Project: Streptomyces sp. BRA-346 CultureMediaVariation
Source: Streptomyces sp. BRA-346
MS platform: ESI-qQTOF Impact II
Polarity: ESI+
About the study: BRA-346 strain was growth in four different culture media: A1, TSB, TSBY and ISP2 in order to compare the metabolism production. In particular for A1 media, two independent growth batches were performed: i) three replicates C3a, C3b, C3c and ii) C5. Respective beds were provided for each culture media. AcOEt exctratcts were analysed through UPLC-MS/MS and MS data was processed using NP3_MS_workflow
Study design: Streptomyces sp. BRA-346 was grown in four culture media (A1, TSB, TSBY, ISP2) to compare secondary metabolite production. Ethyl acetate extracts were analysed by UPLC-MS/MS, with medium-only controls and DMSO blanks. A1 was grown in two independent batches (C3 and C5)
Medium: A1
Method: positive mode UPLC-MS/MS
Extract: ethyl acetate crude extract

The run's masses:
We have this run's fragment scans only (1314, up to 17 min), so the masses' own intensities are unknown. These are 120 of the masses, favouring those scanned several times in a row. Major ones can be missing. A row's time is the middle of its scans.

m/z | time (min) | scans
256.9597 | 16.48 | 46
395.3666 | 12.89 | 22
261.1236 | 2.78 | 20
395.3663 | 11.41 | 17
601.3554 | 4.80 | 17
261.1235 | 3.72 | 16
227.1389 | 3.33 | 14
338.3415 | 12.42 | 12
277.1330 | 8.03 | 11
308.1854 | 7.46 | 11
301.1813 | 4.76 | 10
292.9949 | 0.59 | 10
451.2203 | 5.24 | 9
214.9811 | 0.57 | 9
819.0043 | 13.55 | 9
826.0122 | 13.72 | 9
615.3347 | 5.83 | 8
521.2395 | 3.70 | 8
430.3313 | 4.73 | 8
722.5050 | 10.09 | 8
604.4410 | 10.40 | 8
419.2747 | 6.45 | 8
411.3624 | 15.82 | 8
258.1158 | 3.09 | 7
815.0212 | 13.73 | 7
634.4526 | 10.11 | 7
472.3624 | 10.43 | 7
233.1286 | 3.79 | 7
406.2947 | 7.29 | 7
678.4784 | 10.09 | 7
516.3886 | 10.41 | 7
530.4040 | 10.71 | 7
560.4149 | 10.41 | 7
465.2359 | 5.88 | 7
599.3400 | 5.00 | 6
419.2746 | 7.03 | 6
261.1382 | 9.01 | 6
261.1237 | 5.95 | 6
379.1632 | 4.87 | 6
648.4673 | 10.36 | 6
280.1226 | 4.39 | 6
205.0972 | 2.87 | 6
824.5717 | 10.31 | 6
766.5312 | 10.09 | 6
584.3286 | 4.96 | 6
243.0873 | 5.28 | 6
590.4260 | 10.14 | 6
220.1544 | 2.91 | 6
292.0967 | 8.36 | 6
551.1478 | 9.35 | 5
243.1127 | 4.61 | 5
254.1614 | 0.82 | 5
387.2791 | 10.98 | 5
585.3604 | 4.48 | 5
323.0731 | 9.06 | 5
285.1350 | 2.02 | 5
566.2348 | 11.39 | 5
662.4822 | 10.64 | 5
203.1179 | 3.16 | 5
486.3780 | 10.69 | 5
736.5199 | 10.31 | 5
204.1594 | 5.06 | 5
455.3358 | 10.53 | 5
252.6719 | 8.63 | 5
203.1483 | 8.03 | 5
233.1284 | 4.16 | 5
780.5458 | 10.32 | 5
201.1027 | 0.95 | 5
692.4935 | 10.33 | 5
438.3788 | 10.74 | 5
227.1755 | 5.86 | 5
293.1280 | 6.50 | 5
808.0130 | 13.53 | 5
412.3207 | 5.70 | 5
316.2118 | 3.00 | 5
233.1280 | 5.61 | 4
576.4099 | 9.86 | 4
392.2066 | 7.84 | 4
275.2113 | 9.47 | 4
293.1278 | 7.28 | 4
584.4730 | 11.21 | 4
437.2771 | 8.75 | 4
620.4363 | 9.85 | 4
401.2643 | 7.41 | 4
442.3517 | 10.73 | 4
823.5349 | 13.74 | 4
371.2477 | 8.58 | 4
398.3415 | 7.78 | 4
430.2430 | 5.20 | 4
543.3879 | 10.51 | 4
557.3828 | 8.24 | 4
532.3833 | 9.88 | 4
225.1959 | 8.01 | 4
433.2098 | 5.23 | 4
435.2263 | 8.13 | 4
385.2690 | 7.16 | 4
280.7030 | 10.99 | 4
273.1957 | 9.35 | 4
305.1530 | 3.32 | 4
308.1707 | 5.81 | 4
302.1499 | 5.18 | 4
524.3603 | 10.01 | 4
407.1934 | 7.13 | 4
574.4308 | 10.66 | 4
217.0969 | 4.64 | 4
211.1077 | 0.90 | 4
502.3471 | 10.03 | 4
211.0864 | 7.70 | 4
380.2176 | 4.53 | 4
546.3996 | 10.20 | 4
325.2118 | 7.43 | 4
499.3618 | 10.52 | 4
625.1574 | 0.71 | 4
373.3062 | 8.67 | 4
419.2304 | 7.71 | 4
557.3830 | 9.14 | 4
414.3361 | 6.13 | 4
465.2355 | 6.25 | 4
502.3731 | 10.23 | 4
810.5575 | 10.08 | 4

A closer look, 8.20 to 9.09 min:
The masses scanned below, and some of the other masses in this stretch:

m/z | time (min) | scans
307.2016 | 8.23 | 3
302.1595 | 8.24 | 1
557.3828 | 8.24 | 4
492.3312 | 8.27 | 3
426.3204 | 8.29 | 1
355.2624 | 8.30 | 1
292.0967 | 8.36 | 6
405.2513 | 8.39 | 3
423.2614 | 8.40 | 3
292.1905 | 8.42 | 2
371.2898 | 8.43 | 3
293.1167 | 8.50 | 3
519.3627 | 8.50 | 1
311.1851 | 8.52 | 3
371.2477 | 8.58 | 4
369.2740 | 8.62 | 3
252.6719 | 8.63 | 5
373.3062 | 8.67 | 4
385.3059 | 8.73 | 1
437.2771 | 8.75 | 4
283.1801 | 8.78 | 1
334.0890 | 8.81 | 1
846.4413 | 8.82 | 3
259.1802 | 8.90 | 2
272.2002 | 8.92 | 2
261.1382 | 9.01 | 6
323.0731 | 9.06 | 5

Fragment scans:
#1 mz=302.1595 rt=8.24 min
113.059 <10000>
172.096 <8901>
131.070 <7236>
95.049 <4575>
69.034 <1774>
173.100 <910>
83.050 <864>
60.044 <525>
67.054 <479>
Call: Ion formula probably C14H24NO6+.
Assigned peaks:
- 172.096 = C8H14NO3+
- 131.070 = C6H11O3+
- 113.059 = C6H9O2+
- 95.049 = C6H7O+
- 83.050 = C5H7O+
- 69.034 = C4H5O+
- 67.054 = C5H7+
- 60.044 = C2H6NO+

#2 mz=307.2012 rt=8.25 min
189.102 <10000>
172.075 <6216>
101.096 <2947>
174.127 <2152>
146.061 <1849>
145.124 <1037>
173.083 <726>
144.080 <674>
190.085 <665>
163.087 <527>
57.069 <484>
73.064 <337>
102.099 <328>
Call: Formula candidates: C17H27N2O3+, score 0.73. Top candidate: [M+H]+ of C17H26N2O3. Under C17H27N2O3+: assigned ions: 189.102 C11H13N2O+, 174.127 C12H16N+, 163.087 C9H11N2O+, 146.061 C9H8NO+, 144.080 C10H10N+, 101.096 C6H13O+, 57.069 C4H9+.

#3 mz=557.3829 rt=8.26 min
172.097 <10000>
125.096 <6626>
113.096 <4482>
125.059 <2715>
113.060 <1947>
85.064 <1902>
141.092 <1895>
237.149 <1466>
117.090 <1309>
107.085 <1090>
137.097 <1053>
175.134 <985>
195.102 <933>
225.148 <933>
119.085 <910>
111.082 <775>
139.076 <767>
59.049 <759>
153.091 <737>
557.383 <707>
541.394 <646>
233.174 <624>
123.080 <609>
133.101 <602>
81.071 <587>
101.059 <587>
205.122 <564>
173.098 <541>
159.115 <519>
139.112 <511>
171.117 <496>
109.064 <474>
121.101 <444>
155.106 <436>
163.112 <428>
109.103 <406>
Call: Ion formula probably C34H53O6+. A better scan would help confirm this.
Assigned peaks:
- 557.383 = precursor
- 237.149 = C14H21O3+
- 233.174 = C12H25O4+
- 225.148 = C13H21O3+
- 205.122 = C13H17O2+
- 195.102 = C11H15O3+
- 171.117 = C13H15+
- 163.112 = C11H15O+
- 155.106 = C9H15O2+
- 153.091 = C9H13O2+
- 141.092 = C8H13O2+
- 139.112 = C9H15O+
- 133.101 = C10H13+
- 125.096 = C8H13O+
- 125.059 = C7H9O2+
- 123.080 = C8H11O+
- 121.101 = C9H13+
- 119.085 = C9H11+
- 113.096 = C7H13O+
- 113.060 = C6H9O2+
- 109.064 = C7H9O+
- 107.085 = C8H11+
- 101.059 = C5H9O2+
- 85.064 = C5H9O+
- 81.071 = C6H9+
- 59.049 = C3H7O+

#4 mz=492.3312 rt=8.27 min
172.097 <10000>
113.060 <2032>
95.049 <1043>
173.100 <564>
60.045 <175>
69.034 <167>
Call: Formula candidates: C28H46NO6+, score 0.74. Under C28H46NO6+: assigned product ions: 172.097 C8H14NO3+, 113.060 C6H9O2+, 95.049 C6H7O+.

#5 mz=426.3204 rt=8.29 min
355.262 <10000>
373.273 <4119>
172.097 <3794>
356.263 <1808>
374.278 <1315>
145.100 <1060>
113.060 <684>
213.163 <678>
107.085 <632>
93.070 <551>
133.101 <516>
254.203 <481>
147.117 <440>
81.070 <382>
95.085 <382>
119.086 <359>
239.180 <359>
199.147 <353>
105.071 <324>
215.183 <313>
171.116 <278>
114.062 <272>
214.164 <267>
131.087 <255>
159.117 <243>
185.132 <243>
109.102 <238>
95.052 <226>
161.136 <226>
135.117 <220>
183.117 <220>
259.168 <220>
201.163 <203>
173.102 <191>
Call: The ion is C24H44NO5+. Class: Steroids and steroid derivatives.
Assigned peaks:
- 373.273 = C24H37O3+ (loss of 2 H2O + NH3)
- 355.262 = C24H35O2+
- 213.163 = C16H21+
- 172.097 = C8H14NO3+
- 147.117 = C11H15+
- 145.100 = C11H13+
- 133.101 = C10H13+
- 113.060 = C6H9O2+
- 107.085 = C8H11+
- 93.070 = C7H9+

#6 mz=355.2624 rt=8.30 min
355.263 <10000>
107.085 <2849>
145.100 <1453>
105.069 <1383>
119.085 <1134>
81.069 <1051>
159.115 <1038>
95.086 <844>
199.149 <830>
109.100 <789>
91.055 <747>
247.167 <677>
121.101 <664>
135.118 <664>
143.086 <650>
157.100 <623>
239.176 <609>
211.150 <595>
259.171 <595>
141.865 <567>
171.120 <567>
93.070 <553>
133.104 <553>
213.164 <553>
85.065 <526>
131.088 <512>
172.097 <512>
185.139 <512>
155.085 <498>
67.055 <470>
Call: C24H35O2+; most likely C24H38O4 as [M+H-2H2O]+. No structure assigned. Class: Steroids and steroid derivatives.
Candidates for C24H38O4 [M+H-2H2O]+, with the chance of each:
- 0.19 Apocholic acid, CC(CCC(=O)O)C1CCC2=C3CCC4CC(O)CCC4(C)C3CC(O)C21C
- 0.11 CC(CCC(=O)O)C1CCC2C3C(O)CC4CCC=CC4(C)C3CC(O)C12C
- 0.70 something else
Assigned peaks:
- 355.263 = precursor
- 213.164 = C16H21+
- 199.149 = C15H19+
- 155.085 = C12H11+
- 145.100 = C11H13+
- 143.086 = C11H11+
- 121.101 = C9H13+
- 119.085 = C9H11+
- 107.085 = C8H11+
- 105.069 = C8H9+
- 95.086 = C7H11+
- 93.070 = C7H9+
- 91.055 = C7H7+
- 85.065 = C5H9O+
- 81.069 = C6H9+
- 67.055 = C5H7+

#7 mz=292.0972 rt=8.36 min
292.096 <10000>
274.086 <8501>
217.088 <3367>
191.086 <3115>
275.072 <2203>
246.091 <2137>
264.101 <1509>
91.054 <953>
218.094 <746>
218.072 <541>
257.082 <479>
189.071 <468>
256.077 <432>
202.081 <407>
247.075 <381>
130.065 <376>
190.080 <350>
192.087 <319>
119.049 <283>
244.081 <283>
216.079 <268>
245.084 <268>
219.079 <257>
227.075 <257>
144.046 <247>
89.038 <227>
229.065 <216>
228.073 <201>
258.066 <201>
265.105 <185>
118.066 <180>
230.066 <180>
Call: C18H14NO3+; most likely C18H13NO3 as [M+H]+. No structure assigned.
Assigned peaks:
- 292.096 = precursor
- 275.072 = C18H11O3+ (loss of NH3)
- 274.086 = C18H12NO2+ (loss of H2O)
- 264.101 = C17H14NO2+ (loss of CO)
- 256.077 = C18H10NO+ (loss of 2 H2O)
- 247.075 = C17H11O2+ (loss of CH3NO)
- 246.091 = C17H12NO+ (loss of CH2O2)
- 217.088 = C16H11N+•
- 191.086 = C15H11+
- 130.065 = C9H8N+
- 91.054 = C7H7+

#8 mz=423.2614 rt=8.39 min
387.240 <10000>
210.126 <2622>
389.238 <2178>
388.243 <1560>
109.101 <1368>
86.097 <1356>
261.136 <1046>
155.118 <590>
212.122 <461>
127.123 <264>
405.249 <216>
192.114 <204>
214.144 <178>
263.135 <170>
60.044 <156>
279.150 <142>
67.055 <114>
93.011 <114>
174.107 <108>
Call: Neutral losses: 2 H2O to 387.240. Fragments with one fitting formula: 155.118 C8H15N2O+, 109.101 C8H13+, 86.097 C5H12N+.

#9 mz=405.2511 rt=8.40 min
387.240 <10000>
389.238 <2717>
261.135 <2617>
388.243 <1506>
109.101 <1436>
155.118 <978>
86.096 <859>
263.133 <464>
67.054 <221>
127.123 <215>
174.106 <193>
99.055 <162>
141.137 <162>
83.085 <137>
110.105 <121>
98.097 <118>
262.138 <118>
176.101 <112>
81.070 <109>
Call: Neutral losses: H2O to 387.240. Fragments with one fitting formula: 155.118 C8H15N2O+, 109.101 C8H13+, 86.096 C5H12N+. Formula candidates: C24H34N2NaO2+, score 0.08.

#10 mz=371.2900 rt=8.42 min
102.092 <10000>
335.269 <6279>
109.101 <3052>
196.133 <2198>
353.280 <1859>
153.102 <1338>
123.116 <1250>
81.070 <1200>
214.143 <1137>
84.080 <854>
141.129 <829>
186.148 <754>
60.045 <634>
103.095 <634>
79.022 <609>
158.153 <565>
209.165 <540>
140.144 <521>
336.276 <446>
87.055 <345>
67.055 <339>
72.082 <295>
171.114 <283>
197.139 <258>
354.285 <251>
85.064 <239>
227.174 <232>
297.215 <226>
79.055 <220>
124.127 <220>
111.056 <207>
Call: C20H39N2O4+; most likely C20H38N2O4 as [M+H]+. No structure assigned. Class: Carboxylic acids and derivatives.
Assigned peaks:
- 353.280 = C20H37N2O3+ (loss of H2O)
- 335.269 = C20H35N2O2+ (loss of 2 H2O)
- 214.143 = C11H20NO3+
- 209.165 = C12H21N2O+
- 196.133 = C11H18NO2+
- 186.148 = C10H20NO2+
- 153.102 = C8H13N2O+
- 123.116 = C9H15+
- 109.101 = C8H13+
- 102.092 = C5H12NO+
- 84.080 = C5H10N+
- 81.070 = C6H9+
- 60.045 = C2H6NO+

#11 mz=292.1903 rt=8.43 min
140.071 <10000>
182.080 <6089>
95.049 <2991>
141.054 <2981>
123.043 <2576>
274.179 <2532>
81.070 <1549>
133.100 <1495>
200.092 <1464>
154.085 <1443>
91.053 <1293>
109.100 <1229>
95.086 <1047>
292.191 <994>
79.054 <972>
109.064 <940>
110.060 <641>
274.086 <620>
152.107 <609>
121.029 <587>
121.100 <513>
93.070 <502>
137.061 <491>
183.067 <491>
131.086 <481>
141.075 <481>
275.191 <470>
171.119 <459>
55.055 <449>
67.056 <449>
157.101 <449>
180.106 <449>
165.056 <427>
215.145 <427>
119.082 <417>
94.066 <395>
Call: Ion formula probably C17H26NO3+.
Candidates for C17H25NO3 [M+H]+, with the chance of each:
- 0.12 CC=CC(C)=CC(C)C(=O)CCCC1CC(=O)NC(=O)C1 (in silico)
- 0.88 something else
Assigned peaks:
- 292.191 = precursor
- 274.179 = C17H24NO2+ (loss of H2O)
- 182.080 = C9H12NO3+
- 165.056 = C9H9O3+
- 157.101 = C12H13+
- 152.107 = C9H14NO+
- 141.054 = C7H9O3+
- 140.071 = C7H10NO2+
- 137.061 = C8H9O2+
- 131.086 = C10H11+
- 123.043 = C7H7O2+
- 121.029 = C7H5O2+
- 110.060 = C6H8NO+
- 109.100 = C8H13+
- 109.064 = C7H9O+
- 95.086 = C7H11+
- 95.049 = C6H7O+
- 93.070 = C7H9+
- 81.070 = C6H9+
- 79.054 = C6H7+
- 55.055 = C4H7+

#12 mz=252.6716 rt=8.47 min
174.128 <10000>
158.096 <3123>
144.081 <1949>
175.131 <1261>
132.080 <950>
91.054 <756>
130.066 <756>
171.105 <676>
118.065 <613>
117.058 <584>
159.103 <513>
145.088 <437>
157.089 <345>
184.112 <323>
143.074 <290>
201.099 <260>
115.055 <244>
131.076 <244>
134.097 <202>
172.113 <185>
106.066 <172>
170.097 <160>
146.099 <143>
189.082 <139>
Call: Unknown.

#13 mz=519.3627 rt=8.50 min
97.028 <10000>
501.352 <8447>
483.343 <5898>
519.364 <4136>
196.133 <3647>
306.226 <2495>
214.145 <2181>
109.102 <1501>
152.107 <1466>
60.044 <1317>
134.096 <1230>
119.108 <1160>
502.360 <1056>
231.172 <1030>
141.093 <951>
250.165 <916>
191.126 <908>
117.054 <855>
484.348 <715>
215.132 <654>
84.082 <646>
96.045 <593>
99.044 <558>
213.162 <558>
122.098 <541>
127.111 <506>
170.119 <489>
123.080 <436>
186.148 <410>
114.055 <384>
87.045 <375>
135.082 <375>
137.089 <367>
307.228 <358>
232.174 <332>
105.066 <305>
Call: Neutral losses: H2O to 501.352, 2 H2O to 483.343. Fragments with one fitting formula: 134.096 C9H12N+, 117.054 C5H9O3+, 109.102 C8H13+, 96.045 C5H6NO+, 84.082 C5H10N+, 60.044 C2H6NO+.

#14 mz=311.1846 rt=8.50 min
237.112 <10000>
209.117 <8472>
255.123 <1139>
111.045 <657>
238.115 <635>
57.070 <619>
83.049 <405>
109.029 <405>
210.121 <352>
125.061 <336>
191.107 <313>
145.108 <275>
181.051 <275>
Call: C17H27O5+; most likely C17H26O5 as [M+H]+. No structure assigned.
Assigned peaks:
- 255.123 = C13H19O5+ (loss of C4H8)
- 237.112 = C13H17O4+ (loss of C4H10O)
- 209.117 = C12H17O3+
- 109.029 = C6H5O2+
- 83.049 = C5H7O+
- 57.070 = C4H9+

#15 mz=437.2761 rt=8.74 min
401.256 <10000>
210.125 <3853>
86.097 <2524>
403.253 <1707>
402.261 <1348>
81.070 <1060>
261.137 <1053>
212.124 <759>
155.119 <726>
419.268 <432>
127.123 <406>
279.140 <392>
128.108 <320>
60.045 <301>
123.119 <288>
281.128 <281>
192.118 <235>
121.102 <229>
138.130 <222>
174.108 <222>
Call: Neutral losses: 2 H2O to 401.256. Fragments with one fitting formula: 86.097 C5H12N+, 81.070 C6H9+. Formula candidates: C22H37N4O5+, score 0.20.

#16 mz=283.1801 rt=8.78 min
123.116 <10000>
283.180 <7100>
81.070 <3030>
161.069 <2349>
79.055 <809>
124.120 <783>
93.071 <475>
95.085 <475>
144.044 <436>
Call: C18H23N2O+; most likely C18H22N2O as [M+H]+. No structure assigned.
Assigned peaks:
- 283.180 = precursor
- 144.044 = C9H6NO+
- 123.116 = C9H15+
- 95.085 = C7H11+
- 81.070 = C6H9+

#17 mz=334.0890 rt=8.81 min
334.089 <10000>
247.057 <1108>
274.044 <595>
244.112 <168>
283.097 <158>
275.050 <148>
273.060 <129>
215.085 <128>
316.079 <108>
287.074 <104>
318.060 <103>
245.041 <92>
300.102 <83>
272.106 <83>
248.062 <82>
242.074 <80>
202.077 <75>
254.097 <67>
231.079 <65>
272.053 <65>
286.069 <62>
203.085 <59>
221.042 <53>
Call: Formula candidates: C20H16NO2S+, score 0.27; C12H20N3O4S2+, score 0.26.

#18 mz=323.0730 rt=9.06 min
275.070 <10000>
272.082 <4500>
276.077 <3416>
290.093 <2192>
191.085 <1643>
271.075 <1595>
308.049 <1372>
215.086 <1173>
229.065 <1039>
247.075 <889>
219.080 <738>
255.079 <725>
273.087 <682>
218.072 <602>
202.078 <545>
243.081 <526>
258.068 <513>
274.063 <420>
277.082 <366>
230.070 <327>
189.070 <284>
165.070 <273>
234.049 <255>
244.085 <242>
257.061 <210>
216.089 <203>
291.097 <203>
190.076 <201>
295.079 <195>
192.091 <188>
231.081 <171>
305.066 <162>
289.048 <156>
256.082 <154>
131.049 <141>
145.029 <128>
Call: Neutral losses: CH4S to 275.070. Formula candidates: C19H15O3S+, score 0.52; C19H12FO4+, score 0.15; C11H19N2O5S2+, score 0.13. Under C19H15O3S+: assigned product ions: 275.070 C18H11O3+, 271.075 C19H11O2+, 247.075 C17H11O2+, 243.081 C18H11O+, 229.065 C17H9O+, 219.080 C16H11O+, 215.086 C17H11+, 191.085 C15H11+.

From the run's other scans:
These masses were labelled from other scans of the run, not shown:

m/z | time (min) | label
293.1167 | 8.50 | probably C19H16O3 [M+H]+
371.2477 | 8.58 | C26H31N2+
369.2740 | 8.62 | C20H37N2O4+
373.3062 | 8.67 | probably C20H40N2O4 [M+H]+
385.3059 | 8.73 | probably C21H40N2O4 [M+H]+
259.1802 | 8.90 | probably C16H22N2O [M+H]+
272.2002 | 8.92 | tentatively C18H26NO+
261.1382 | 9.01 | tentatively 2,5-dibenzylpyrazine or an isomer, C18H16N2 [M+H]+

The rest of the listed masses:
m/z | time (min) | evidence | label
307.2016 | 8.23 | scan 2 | not assigned
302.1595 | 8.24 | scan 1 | tentatively C14H24NO6+
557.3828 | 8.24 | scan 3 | tentatively C34H53O6+
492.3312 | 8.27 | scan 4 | not assigned
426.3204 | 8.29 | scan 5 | C24H44NO5+
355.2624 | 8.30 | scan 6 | probably C24H38O4 [M+H-2H2O]+
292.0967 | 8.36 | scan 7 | probably C18H13NO3 [M+H]+
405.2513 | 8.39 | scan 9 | not assigned
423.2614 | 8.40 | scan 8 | not assigned
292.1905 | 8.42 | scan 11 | tentatively C17H26NO3+
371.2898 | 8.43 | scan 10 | probably C20H38N2O4 [M+H]+
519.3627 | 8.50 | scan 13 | not assigned
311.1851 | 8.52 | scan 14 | probably C17H26O5 [M+H]+
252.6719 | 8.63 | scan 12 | not assigned
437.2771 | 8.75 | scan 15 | not assigned
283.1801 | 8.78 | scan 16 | probably C18H22N2O [M+H]+
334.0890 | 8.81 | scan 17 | not assigned
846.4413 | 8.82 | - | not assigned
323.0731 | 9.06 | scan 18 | not assigned